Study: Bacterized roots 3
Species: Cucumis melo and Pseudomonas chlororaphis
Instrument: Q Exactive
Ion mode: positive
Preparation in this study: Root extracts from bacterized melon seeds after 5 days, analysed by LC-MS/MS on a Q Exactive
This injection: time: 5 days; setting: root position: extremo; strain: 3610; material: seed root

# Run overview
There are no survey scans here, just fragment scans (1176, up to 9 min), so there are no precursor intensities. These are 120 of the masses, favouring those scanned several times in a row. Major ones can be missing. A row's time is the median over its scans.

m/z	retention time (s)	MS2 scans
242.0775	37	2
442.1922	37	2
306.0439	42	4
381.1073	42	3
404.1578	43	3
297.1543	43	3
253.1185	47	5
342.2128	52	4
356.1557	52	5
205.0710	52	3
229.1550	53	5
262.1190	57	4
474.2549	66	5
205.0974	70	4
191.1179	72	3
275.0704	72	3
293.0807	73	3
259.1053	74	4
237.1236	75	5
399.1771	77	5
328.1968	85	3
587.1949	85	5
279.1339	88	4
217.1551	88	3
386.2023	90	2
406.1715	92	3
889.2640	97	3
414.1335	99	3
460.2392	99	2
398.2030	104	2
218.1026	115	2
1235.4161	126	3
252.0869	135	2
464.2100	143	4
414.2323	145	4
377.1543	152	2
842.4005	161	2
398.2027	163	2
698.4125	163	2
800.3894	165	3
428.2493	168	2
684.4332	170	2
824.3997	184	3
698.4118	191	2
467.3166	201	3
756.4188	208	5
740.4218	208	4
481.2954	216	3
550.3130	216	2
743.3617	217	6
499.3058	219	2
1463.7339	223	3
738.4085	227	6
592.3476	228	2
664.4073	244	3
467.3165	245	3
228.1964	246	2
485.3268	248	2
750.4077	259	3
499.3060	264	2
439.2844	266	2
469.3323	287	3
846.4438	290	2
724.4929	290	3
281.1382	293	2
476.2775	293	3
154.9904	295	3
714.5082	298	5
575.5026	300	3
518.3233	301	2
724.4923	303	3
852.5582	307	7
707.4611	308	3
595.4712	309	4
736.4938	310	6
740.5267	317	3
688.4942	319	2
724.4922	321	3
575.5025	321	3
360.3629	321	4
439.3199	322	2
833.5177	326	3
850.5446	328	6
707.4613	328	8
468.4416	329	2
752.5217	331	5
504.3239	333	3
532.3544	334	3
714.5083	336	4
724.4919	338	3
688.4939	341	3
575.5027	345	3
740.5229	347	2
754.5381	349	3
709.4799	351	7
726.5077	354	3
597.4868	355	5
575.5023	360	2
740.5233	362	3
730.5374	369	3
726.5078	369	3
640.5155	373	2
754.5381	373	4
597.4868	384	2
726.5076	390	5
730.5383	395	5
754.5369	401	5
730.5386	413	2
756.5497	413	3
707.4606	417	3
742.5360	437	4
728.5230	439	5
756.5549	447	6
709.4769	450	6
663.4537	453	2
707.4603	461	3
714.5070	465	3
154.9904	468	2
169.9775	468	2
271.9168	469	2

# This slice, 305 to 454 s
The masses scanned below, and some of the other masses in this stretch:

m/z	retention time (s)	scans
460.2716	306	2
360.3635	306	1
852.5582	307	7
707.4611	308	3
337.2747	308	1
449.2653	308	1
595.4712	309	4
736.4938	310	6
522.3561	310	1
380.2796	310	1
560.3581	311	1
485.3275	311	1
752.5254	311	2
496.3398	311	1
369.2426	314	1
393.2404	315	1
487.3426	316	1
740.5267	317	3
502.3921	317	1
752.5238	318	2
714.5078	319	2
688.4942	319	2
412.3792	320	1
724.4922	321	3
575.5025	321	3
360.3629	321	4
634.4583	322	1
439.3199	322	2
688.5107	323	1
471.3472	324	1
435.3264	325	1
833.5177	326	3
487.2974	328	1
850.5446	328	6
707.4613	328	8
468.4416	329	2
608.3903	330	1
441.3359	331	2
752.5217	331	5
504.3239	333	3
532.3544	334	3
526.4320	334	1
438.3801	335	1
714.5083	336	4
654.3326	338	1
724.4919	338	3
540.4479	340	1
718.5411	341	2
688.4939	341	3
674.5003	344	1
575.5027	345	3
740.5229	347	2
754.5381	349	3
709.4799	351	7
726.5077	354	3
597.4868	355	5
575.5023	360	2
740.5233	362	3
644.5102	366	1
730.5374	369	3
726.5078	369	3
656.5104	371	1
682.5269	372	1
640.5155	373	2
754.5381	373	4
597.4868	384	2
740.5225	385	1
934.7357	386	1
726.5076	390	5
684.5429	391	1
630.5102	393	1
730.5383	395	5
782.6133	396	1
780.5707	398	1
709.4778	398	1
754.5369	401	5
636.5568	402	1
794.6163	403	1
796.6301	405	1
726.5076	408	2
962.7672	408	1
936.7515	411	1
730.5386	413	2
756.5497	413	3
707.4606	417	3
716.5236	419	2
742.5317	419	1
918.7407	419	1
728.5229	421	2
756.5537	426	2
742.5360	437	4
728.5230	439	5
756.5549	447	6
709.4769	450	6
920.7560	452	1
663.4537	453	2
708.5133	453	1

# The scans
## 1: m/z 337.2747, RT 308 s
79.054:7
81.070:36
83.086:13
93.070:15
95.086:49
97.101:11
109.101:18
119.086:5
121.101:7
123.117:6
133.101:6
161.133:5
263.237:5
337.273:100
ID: Tentatively the lipid MG 18:2 (C21H38O4, [M+H-H2O]+). Confidence 0.58.
Peaks:
  79.054 = C6H7+
  81.070 = C6H9+
  83.086 = C6H11+
  93.070 = C7H9+
  95.086 = C7H11+
  97.101 = C7H13+
  109.101 = C8H13+
  119.086 = C9H11+
  121.101 = C9H13+
  123.117 = C9H15+
  133.101 = C10H13+
  161.133 = C12H17+ loss of C9H20O3
  263.237 = C18H31O+ loss of C3H6O2
  337.273 = C21H37O3+ (precursor)

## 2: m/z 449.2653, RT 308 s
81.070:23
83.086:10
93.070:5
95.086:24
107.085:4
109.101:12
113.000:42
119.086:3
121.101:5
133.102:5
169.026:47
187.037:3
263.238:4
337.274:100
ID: Likely formula C22H41O7P ([M+H]+, ion C22H42O7P+). Confidence 0.95. Class: Glycerophospholipids.
Possible structures for C22H41O7P [M+H]+ (probability):
  CCCCCC=CCC=CCCCCCCCC(=O)OCC(O)COP(=O)(O)OC, p=0.44
  CCCCCC=CCC=CCCCCCCCC(=O)OC(CO)COP(=O)(O)OC (in silico), p=0.05
  something else, p=0.51
Peaks:
  81.070 = C6H9+
  83.086 = C6H11+
  93.070 = C7H9+
  95.086 = C7H11+
  109.101 = C8H13+
  113.000 = CH6O4P+
  121.101 = C9H13+
  133.102 = C10H13+
  169.026 = C4H10O5P+
  337.274 = C21H37O3+ loss of CH5O4P

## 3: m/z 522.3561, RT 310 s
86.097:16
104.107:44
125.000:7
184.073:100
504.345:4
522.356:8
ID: lysophosphatidylcholine; LPC 18:1; C26H52NO7P; [M+H]+. Double-bond position and branching are not determined.
Peaks:
  86.097 = C5H12N+
  104.107 = C5H14NO+
  125.000 = C2H6O4P+
  184.073 = C5H15NO4P+
  504.345 = C26H51NO6P+ loss of H2O
  522.356 = C26H53NO7P+ (precursor)

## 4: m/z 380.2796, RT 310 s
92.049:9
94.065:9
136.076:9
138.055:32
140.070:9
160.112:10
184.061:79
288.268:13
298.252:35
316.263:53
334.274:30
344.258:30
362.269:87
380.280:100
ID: Likely formula C22H37NO4 ([M+H]+, ion C22H38NO4+). Confidence 0.86.
Peaks:
  92.049 = C6H6N+
  94.065 = C6H8N+
  136.076 = C8H10NO+
  138.055 = C7H8NO2+
  140.070 = C7H10NO2+
  160.112 = C11H14N+
  184.061 = C8H10NO4+ loss of C14H28
  288.268 = C20H34N+ loss of C2H4O4
  298.252 = C21H32N+
  316.263 = C21H34NO+ loss of CH2O2 + H2O
  334.274 = C21H36NO2+ loss of CH2O2
  344.258 = C22H34NO2+ loss of 2 H2O
  362.269 = C22H36NO3+ loss of H2O
  380.280 = C22H38NO4+ (precursor)

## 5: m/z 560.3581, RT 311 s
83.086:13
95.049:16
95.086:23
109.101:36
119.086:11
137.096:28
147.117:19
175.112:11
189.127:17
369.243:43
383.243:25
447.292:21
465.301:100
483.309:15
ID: Likely formula C32H46O7 ([M+NH4]+, ion C32H50NO7+). Confidence 0.93. Class: Steroids and steroid derivatives.
Possible structures for C32H46O7 [M+NH4]+ (probability):
  CC(=O)OC(C)(C)C=CC(=O)C(C)(O)C1C(O)CC2(C)C3CC=C4C(C=C(O)CC4(C)C)C3(C)C(=O)CC12C, p=0.09
  16-deoxycucurbitacin B, CC(=O)OC(C)(C)C=CC(=O)C(C)(O)C1CCC2(C)C3CC=C4C(CC(O)C(=O)C4(C)C)C3(C)C(=O)CC12C, p=0.04
  CC(=O)OC(C)(C)C=CC(=O)C(C)C1C(O)CC2(C)C3CC=C4C(CC(O)C(=O)C4(C)C)C3(C)C(=O)CC12C (in silico), p=0.03
  something else, p=0.84
Peaks:
  83.086 = C6H11+
  95.049 = C6H7O+
  95.086 = C7H11+
  109.101 = C8H13+
  119.086 = C9H11+
  137.096 = C9H13O+
  147.117 = C11H15+
  175.112 = C12H15O+
  189.127 = C13H17O+
  369.243 = C24H33O3+ loss of C8H17NO4
  383.243 = C21H35O6+ loss of C11H15NO
  465.301 = C30H41O4+
  483.309 = C30H43O5+ loss of C2H7NO2

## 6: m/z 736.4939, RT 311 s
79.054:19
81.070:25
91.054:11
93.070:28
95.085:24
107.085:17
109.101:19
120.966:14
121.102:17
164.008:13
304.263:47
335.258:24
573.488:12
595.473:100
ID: Composition C41H71NO8P+; not identified further. Confidence 1.00. Class: Glycerophospholipids.
Peaks:
  79.054 = C6H7+
  81.070 = C6H9+
  91.054 = C7H7+
  93.070 = C7H9+
  95.085 = C7H11+
  107.085 = C8H11+
  109.101 = C8H13+
  121.102 = C9H13+
  304.263 = C20H34NO+
  335.258 = C21H35O3+
  573.488 = C37H65O4+ loss of C4H6NO4P
  595.473 = C39H63O4+ loss of C2H8NO4P

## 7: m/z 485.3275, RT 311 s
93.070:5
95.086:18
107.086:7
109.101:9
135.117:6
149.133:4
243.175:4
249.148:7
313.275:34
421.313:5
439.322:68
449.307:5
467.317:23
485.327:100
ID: Composition C30H45O5+; not identified further. Confidence 0.98.
Peaks:
  93.070 = C7H9+
  95.086 = C7H11+
  107.086 = C8H11+
  109.101 = C8H13+
  135.117 = C10H15+
  149.133 = C11H17+
  243.175 = C17H23O+
  249.148 = C15H21O3+
  313.275 = C19H37O3+ loss of C11H8O2
  439.322 = C29H43O3+ loss of CH2O2
  449.307 = C30H41O3+ loss of 2 H2O
  467.317 = C30H43O4+ loss of H2O
  485.327 = C30H45O5+ (precursor)

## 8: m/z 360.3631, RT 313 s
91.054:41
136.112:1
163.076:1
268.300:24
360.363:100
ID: Tentatively Cetalkonium, CCCCCCCCCCCCCCCC[N+](C)(C)Cc1ccccc1 or a related isomer (C25H46N, [M]+). Confidence 0.66. Class: Benzene and substituted derivatives.
Peaks:
  91.054 = C7H7+
  268.300 = C18H38N+ loss of C7H8
  360.363 = C25H46N+ (precursor)

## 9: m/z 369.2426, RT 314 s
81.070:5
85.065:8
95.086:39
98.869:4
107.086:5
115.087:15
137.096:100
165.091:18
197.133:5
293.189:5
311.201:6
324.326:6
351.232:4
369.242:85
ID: Composition C24H33O3+; not identified further. Confidence 0.99. Class: Steroids and steroid derivatives. May be an in-source fragment.
Peaks:
  81.070 = C6H9+
  85.065 = C5H9O+
  95.086 = C7H11+
  107.086 = C8H11+
  137.096 = C9H13O+
  165.091 = C10H13O2+
  197.133 = C15H17+ loss of C9H16O3
  293.189 = C21H25O+ loss of C3H8O2
  311.201 = C21H27O2+ loss of C3H6O
  351.232 = C24H31O2+ loss of H2O
  369.242 = C24H33O3+ (precursor)

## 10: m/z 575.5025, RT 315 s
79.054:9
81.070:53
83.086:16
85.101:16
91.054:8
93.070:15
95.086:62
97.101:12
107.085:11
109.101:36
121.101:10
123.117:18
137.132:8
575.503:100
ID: Formula candidates: C37H67O4+ 0.67. If C37H67O4+: fragment formulas: 137.132 C10H17+, 123.117 C9H15+, 121.101 C9H13+, 109.101 C8H13+, 107.085 C8H11+, 97.101 C7H13+, 95.086 C7H11+, 93.070 C7H9+, 91.054 C7H7+, 85.101 C6H13+, 83.086 C6H11+, 81.070 C6H9+, 79.054 C6H7+.

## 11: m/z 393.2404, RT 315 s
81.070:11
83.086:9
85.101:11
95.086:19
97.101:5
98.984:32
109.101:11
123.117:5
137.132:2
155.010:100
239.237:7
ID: Composition C19H38O6P+; not identified further. Confidence 0.99. Class: Glycerophospholipids.
Peaks:
  81.070 = C6H9+
  83.086 = C6H11+
  85.101 = C6H13+
  95.086 = C7H11+
  97.101 = C7H13+
  98.984 = H4O4P+
  109.101 = C8H13+
  123.117 = C9H15+
  155.010 = C3H8O5P+
  239.237 = C16H31O+ loss of C3H7O5P

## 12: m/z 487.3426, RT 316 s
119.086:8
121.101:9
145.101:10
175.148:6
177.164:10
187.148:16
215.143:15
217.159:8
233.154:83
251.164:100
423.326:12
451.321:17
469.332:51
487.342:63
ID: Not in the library, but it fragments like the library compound (CC(=CCCC(CO)C1CCC2(C)C3=C(CCC12C)C1(C)CCC(=O)C(C)(C)C1CC3)C(=O)O) offset by +15.9949 = +O. Likely C30H46O5, observed as [M+H]+. Treat the relationship as a lead only.
Peaks:
  119.086 = C9H11+
  121.101 = C9H13+
  145.101 = C11H13+
  175.148 = C13H19+
  187.148 = C14H19+
  215.143 = C15H19O+
  217.159 = C15H21O+
  233.154 = C15H21O2+
  251.164 = C15H23O3+
  423.326 = C29H43O2+ loss of CH2O2 + H2O
  451.321 = C30H43O3+ loss of 2 H2O
  469.332 = C30H45O4+ loss of H2O
  487.342 = C30H47O5+ (precursor)

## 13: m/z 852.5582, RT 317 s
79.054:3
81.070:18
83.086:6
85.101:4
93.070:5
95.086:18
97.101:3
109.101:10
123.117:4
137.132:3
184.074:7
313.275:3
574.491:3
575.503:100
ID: PI 34:2, C43H79O13P, [M+NH4]+; phosphatidylinositol by its class-specific fragments. Sum composition; the individual chains are not resolved.
Peaks:
  81.070 = C6H9+
  83.086 = C6H11+
  85.101 = C6H13+
  93.070 = C7H9+
  95.086 = C7H11+
  109.101 = C8H13+
  575.503 = C37H67O4+

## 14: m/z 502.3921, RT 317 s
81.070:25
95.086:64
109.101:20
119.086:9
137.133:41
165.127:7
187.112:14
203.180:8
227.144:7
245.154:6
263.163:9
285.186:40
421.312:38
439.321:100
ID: Fragments with one fitting formula: 137.133 C10H17+, 119.086 C9H11+, 109.101 C8H13+, 95.086 C7H11+, 81.070 C6H9+.

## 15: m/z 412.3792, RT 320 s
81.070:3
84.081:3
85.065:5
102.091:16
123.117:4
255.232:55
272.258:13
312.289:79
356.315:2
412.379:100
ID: Likely formula C25H49NO3 ([M+H]+, ion C25H50NO3+). Confidence 0.90. Class: Fatty Acyls.
Possible structures for C25H49NO3 [M+H]+ (probability):
  CCCCCCCCCCCCCC(=O)OCCN1C(C)(C)CC(O)CC1(C)C (in silico), p=0.18
  something else, p=0.82
Peaks:
  84.081 = C5H10N+
  85.065 = C5H9O+
  102.091 = C5H12NO+
  123.117 = C9H15+
  255.232 = C16H31O2+ loss of C9H19NO
  272.258 = C16H34NO2+ loss of C9H16O
  312.289 = C19H38NO2+ loss of C6H12O
  412.379 = C25H50NO3+ (precursor)

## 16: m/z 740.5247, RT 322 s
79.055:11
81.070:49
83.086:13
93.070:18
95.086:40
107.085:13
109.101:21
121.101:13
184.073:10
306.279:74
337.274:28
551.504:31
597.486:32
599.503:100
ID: Composition C41H75NO8P+; not identified further. Confidence 1.00. Class: Glycerophospholipids.
Peaks:
  79.055 = C6H7+
  81.070 = C6H9+
  83.086 = C6H11+
  93.070 = C7H9+
  95.086 = C7H11+
  107.085 = C8H11+
  109.101 = C8H13+
  121.101 = C9H13+
  184.073 = C5H15NO4P+
  306.279 = C20H36NO+
  337.274 = C21H37O3+
  551.504 = C35H67O4+ loss of C6H8NO4P
  599.503 = C39H67O4+ loss of C2H8NO4P

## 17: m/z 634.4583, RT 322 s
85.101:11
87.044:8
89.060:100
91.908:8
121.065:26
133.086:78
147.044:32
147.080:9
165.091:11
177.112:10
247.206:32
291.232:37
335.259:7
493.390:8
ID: Fragments with one fitting formula: 133.086 C6H13O3+, 121.065 C8H9O+, 89.060 C4H9O2+, 87.044 C4H7O2+, 85.101 C6H13+.

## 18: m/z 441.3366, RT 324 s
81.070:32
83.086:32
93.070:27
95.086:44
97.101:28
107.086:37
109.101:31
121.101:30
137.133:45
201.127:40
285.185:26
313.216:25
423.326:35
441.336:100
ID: Composition C29H45O3+; not identified further. Confidence 1.00.
Peaks:
  81.070 = C6H9+
  83.086 = C6H11+
  93.070 = C7H9+
  95.086 = C7H11+
  97.101 = C7H13+
  107.086 = C8H11+
  109.101 = C8H13+
  121.101 = C9H13+
  137.133 = C10H17+
  201.127 = C14H17O+
  285.185 = C19H25O2+ loss of C10H20O
  313.216 = C21H29O2+ loss of C8H16O
  423.326 = C29H43O2+ loss of H2O
  441.336 = C29H45O3+ (precursor)

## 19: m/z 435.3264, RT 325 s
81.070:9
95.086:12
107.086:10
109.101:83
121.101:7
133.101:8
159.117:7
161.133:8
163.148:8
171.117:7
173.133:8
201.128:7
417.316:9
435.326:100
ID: Composition C30H43O2+; not identified further. Confidence 1.00.
Peaks:
  81.070 = C6H9+
  95.086 = C7H11+
  107.086 = C8H11+
  109.101 = C8H13+
  121.101 = C9H13+
  133.101 = C10H13+
  159.117 = C12H15+
  161.133 = C12H17+
  163.148 = C12H19+
  171.117 = C13H15+
  173.133 = C13H17+
  201.128 = C14H17O+
  417.316 = C30H41O+ loss of H2O
  435.326 = C30H43O2+ (precursor)

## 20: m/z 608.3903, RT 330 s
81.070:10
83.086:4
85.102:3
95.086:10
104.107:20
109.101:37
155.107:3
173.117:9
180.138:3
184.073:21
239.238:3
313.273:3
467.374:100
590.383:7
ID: Ion formula probably C30H59NO9P+. Confidence 0.89. Class: Glycerophospholipids. This scan alone may not settle the call.
Peaks:
  81.070 = C6H9+
  95.086 = C7H11+
  104.107 = C5H14NO+
  109.101 = C8H13+
  173.117 = C9H17O3+
  184.073 = C5H15NO4P+
  467.374 = C28H51O5+ loss of C2H8NO4P
  590.383 = C30H57NO8P+ loss of H2O

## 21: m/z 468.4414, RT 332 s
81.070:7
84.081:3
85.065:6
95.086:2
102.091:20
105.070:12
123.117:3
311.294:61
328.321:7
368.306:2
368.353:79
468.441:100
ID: [M+H]+ of C29H57NO3; probably CCCCCCCCCCCCCCCCCC(=O)OCCN1C(C)(C)CC(O)CC1(C)C or a near isomer. Confidence 0.70. Class: Fatty Acyls.
Peaks:
  81.070 = C6H9+
  85.065 = C5H9O+
  102.091 = C5H12NO+
  105.070 = C8H9+
  311.294 = C20H39O2+ loss of C9H19NO
  328.321 = C20H42NO2+ loss of C9H16O
  368.353 = C23H46NO2+ loss of C6H12O
  468.441 = C29H58NO3+ (precursor)

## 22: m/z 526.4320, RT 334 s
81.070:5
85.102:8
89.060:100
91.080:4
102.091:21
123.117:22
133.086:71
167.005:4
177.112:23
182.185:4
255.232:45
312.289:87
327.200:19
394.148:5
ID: Composition C27H60NO8+; not identified further. Confidence 0.97. Class: Organooxygen compounds. This scan alone may not settle the call.
Peaks:
  81.070 = C6H9+
  85.102 = C6H13+
  123.117 = C9H15+
  255.232 = C16H31O2+

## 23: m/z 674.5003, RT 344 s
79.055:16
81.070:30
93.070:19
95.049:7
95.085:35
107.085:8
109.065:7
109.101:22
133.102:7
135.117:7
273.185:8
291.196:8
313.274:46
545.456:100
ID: Ion formula probably C40H68NO7+. Confidence 0.54.
Peaks:
  79.055 = C6H7+
  81.070 = C6H9+
  93.070 = C7H9+
  95.049 = C6H7O+
  95.085 = C7H11+
  107.085 = C8H11+
  109.065 = C7H9O+
  109.101 = C8H13+
  133.102 = C10H13+
  135.117 = C10H15+
  273.185 = C18H25O2+
  291.196 = C18H27O3+
  313.274 = C19H37O3+
  545.456 = C35H61O4+ loss of C5H7NO3

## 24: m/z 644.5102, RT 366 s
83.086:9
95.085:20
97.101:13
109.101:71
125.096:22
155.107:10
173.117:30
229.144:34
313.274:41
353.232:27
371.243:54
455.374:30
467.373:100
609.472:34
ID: Ion formula probably C36H70NO8+.
Peaks:
  83.086 = C6H11+
  95.085 = C7H11+
  97.101 = C7H13+
  109.101 = C8H13+
  125.096 = C8H13O+
  155.107 = C9H15O2+
  173.117 = C9H17O3+
  229.144 = C12H21O4+
  313.274 = C19H37O3+
  353.232 = C20H33O5+
  371.243 = C20H35O6+
  455.374 = C27H51O5+ loss of C9H19NO3
  467.373 = C28H51O5+ loss of C8H19NO3
  609.472 = C36H65O7+ loss of H2O + NH3

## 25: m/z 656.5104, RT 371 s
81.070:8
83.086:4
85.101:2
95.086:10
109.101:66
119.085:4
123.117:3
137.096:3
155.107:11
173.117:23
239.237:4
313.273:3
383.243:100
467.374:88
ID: Ion formula probably C37H70NO8+.
Peaks:
  81.070 = C6H9+
  83.086 = C6H11+
  95.086 = C7H11+
  109.101 = C8H13+
  155.107 = C9H15O2+
  173.117 = C9H17O3+
  239.237 = C16H31O+
  383.243 = C21H35O6+
  467.374 = C28H51O5+ loss of C9H19NO3

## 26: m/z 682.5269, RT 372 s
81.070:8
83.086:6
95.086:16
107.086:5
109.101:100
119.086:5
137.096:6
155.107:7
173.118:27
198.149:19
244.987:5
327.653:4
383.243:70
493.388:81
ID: Ion formula probably C39H72NO8+.
Peaks:
  81.070 = C6H9+
  83.086 = C6H11+
  95.086 = C7H11+
  107.086 = C8H11+
  109.101 = C8H13+
  119.086 = C9H11+
  137.096 = C9H13O+
  155.107 = C9H15O2+
  173.118 = C9H17O3+
  198.149 = C11H20NO2+
  383.243 = C21H35O6+
  493.388 = C30H53O5+ loss of C9H19NO3

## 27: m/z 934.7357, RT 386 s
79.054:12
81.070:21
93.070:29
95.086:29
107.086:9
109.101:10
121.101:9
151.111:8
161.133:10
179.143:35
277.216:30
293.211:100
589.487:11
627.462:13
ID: Fragments with one fitting formula: 161.133 C12H17+, 121.101 C9H13+, 109.101 C8H13+, 107.086 C8H11+, 95.086 C7H11+, 93.070 C7H9+, 81.070 C6H9+, 79.054 C6H7+.

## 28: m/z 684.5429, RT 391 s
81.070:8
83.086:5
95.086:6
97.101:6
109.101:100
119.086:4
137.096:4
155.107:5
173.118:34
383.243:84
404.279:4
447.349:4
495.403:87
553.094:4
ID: Formula candidates: C39H74NO8+ 0.61. Top candidate: [M+H]+ of C39H73NO8. If C39H74NO8+: fragments: 495.403 C30H55O5+, 383.243 C21H35O6+, 173.118 C9H17O3+, 155.107 C9H15O2+, 137.096 C9H13O+, 119.086 C9H11+, 109.101 C8H13+, 97.101 C7H13+, 95.086 C7H11+, 83.086 C6H11+, 81.070 C6H9+.

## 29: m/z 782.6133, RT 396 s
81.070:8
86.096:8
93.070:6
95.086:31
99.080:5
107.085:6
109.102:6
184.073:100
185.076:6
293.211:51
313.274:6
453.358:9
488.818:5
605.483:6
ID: Fragments with one fitting formula: 109.102 C8H13+, 107.085 C8H11+, 95.086 C7H11+, 93.070 C7H9+, 86.096 C5H12N+, 81.070 C6H9+.

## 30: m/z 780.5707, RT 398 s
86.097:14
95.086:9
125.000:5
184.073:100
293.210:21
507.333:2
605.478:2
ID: Fragments with one fitting formula: 95.086 C7H11+, 86.097 C5H12N+.

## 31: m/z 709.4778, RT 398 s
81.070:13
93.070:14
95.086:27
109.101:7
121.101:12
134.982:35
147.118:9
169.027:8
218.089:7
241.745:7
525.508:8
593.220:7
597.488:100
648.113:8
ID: Likely formula C38H71O8P ([M+Na]+, ion C38H71NaO8P+). Confidence 0.93. Class: Glycerophospholipids.
Peaks:
  81.070 = C6H9+
  93.070 = C7H9+
  95.086 = C7H11+
  109.101 = C8H13+
  121.101 = C9H13+
  134.982 = CH5NaO4P+
  147.118 = C11H15+

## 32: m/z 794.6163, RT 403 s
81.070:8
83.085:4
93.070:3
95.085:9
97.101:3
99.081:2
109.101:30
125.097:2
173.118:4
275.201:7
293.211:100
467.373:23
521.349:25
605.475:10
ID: Fragments with one fitting formula: 109.101 C8H13+, 95.085 C7H11+, 81.070 C6H9+.

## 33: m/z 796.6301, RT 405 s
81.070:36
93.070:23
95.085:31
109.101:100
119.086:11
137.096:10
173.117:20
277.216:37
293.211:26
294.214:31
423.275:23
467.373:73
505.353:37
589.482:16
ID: Fragments with one fitting formula: 173.117 C9H17O3+, 119.086 C9H11+, 109.101 C8H13+, 95.085 C7H11+, 93.070 C7H9+, 81.070 C6H9+.

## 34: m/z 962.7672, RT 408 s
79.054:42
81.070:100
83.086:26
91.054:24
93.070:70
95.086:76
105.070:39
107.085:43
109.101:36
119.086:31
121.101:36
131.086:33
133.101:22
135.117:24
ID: Fragments with one fitting formula: 135.117 C10H15+, 133.101 C10H13+, 131.086 C10H11+, 121.101 C9H13+, 119.086 C9H11+, 109.101 C8H13+, 107.085 C8H11+, 105.070 C8H9+, 95.086 C7H11+, 93.070 C7H9+, 91.054 C7H7+, 83.086 C6H11+, 81.070 C6H9+, 79.054 C6H7+.

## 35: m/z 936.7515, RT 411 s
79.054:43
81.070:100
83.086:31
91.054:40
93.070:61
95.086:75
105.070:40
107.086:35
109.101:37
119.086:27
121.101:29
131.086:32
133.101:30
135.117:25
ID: Ion formula probably C55H102NO10+. Confidence 0.56.
Peaks:
  79.054 = C6H7+
  81.070 = C6H9+
  83.086 = C6H11+
  91.054 = C7H7+
  93.070 = C7H9+
  95.086 = C7H11+
  105.070 = C8H9+
  107.086 = C8H11+
  109.101 = C8H13+
  119.086 = C9H11+
  121.101 = C9H13+
  131.086 = C10H11+
  133.101 = C10H13+
  135.117 = C10H15+

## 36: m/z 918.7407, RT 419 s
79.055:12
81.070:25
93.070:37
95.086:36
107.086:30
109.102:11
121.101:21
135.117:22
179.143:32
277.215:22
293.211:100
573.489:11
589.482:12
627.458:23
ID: Fragments with one fitting formula: 135.117 C10H15+, 121.101 C9H13+, 109.102 C8H13+, 107.086 C8H11+, 95.086 C7H11+, 93.070 C7H9+, 81.070 C6H9+, 79.055 C6H7+.

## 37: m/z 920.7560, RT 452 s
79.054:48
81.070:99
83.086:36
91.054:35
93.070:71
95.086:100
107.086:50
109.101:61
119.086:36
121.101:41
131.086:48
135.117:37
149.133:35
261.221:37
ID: Fragments with one fitting formula: 149.133 C11H17+, 135.117 C10H15+, 131.086 C10H11+, 121.101 C9H13+, 119.086 C9H11+, 109.101 C8H13+, 107.086 C8H11+, 95.086 C7H11+, 93.070 C7H9+, 91.054 C7H7+, 83.086 C6H11+, 81.070 C6H9+, 79.054 C6H7+.

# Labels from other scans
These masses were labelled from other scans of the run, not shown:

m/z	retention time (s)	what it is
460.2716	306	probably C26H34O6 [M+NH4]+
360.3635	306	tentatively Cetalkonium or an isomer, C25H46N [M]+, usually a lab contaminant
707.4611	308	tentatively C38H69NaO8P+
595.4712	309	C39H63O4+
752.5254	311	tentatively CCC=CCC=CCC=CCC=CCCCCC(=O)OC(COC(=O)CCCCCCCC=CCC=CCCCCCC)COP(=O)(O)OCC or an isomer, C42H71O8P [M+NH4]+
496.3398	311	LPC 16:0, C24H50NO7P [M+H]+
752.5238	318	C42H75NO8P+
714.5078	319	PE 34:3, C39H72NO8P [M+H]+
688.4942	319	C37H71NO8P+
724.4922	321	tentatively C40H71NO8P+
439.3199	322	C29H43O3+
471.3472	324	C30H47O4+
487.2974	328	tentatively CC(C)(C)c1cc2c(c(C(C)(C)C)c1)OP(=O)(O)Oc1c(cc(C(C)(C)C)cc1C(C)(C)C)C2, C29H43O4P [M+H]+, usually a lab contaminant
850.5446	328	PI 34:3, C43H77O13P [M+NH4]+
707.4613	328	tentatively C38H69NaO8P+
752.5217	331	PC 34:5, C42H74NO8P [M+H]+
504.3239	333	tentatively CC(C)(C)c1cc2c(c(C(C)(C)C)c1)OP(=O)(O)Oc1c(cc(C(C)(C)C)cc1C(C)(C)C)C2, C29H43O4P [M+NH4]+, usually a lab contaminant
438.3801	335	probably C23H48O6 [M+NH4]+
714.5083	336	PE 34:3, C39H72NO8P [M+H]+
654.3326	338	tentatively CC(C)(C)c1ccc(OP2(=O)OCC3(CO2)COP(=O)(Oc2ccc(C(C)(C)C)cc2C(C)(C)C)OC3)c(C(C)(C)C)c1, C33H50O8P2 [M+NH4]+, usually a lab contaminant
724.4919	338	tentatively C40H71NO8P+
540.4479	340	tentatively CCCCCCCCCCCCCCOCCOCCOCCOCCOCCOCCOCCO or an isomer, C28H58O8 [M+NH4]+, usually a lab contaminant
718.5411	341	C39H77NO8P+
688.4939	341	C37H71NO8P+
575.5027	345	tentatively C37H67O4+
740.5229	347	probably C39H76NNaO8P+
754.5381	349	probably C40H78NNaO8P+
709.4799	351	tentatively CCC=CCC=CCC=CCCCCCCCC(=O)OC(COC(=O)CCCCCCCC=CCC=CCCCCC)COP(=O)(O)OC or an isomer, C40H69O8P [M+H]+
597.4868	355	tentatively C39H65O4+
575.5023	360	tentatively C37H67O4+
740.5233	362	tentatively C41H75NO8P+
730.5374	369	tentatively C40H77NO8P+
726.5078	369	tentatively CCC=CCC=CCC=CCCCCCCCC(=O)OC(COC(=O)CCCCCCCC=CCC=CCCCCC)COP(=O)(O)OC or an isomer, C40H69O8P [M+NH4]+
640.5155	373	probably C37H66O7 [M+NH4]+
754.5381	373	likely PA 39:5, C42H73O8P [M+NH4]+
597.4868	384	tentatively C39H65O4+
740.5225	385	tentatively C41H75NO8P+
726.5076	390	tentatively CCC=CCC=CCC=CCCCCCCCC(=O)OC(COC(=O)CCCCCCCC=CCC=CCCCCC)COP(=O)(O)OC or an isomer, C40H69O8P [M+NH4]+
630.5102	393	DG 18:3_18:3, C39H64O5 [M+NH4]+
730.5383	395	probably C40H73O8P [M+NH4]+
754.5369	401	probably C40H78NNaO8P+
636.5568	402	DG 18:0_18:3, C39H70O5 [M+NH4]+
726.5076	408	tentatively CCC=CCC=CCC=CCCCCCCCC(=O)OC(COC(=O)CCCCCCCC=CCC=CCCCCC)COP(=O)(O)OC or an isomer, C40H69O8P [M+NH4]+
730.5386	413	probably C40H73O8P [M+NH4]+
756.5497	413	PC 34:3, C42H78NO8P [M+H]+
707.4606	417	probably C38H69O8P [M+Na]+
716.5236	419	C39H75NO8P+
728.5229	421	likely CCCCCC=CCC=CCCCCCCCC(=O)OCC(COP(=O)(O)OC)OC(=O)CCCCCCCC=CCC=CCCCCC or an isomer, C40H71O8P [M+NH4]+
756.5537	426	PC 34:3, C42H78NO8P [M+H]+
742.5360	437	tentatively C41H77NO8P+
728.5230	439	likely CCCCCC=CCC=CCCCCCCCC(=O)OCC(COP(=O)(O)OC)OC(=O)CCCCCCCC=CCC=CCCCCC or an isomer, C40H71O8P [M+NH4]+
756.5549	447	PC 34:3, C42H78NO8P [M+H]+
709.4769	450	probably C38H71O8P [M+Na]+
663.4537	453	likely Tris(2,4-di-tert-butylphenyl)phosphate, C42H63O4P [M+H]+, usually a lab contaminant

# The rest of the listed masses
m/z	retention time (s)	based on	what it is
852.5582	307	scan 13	PI 34:2, C43H79O13P [M+NH4]+
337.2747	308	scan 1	tentatively MG 18:2, C21H38O4 [M+H-H2O]+
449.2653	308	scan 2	probably C22H41O7P [M+H]+
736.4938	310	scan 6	C41H71NO8P+
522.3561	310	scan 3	LPC 18:1, C26H52NO7P [M+H]+
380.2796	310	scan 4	probably C22H37NO4 [M+H]+
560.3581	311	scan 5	probably C32H46O7 [M+NH4]+
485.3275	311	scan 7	C30H45O5+
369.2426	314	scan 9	C24H33O3+
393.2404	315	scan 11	C19H38O6P+
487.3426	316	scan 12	probably C30H46O5 [M+H]+
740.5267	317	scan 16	C41H75NO8P+
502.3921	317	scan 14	no label
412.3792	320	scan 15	probably C25H49NO3 [M+H]+
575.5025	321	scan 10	no label
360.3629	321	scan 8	tentatively Cetalkonium or an isomer, C25H46N [M]+, usually a lab contaminant
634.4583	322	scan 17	no label
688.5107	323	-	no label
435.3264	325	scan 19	C30H43O2+
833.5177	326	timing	probably [M+H]+ of the molecule that gives 850.5446 (PI 34:3)
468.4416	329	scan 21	likely CCCCCCCCCCCCCCCCCC(=O)OCCN1C(C)(C)CC(O)CC1(C)C or an isomer, C29H57NO3 [M+H]+, usually a lab contaminant
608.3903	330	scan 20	tentatively C30H59NO9P+
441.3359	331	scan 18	C29H45O3+
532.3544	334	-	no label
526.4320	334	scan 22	probably C27H60NO8+
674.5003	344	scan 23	tentatively C40H68NO7+
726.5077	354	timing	probably [M+NH4]+ of the molecule that gives 709.4799 (C40H69O8P)
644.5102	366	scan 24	tentatively C36H70NO8+
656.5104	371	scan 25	tentatively C37H70NO8+
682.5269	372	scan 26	tentatively C39H72NO8+
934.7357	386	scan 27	no label
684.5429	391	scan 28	no label
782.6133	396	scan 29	no label
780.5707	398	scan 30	no label
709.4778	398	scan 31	probably C38H71O8P [M+Na]+
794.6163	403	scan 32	no label
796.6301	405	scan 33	no label
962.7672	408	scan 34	no label
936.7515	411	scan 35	tentatively C55H102NO10+
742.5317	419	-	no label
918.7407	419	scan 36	no label
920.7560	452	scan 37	no label
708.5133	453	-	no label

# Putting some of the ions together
- At 328 s, 2 masses probably come from one molecule, PI 34:3 (C43H77O13P): 850.5446 [M+NH4]+ and 833.5177 [M+H]+.
- At 351 s, 2 masses probably come from one molecule, tentatively CCC=CCC=CCC=CCCCCCCCC(=O)OC(COC(=O)CCCCCCCC=CCC=CCCCCC)COP(=O)(O)OC or an isomer (C40H69O8P): 709.4799 [M+H]+ and 726.5077 [M+NH4]+.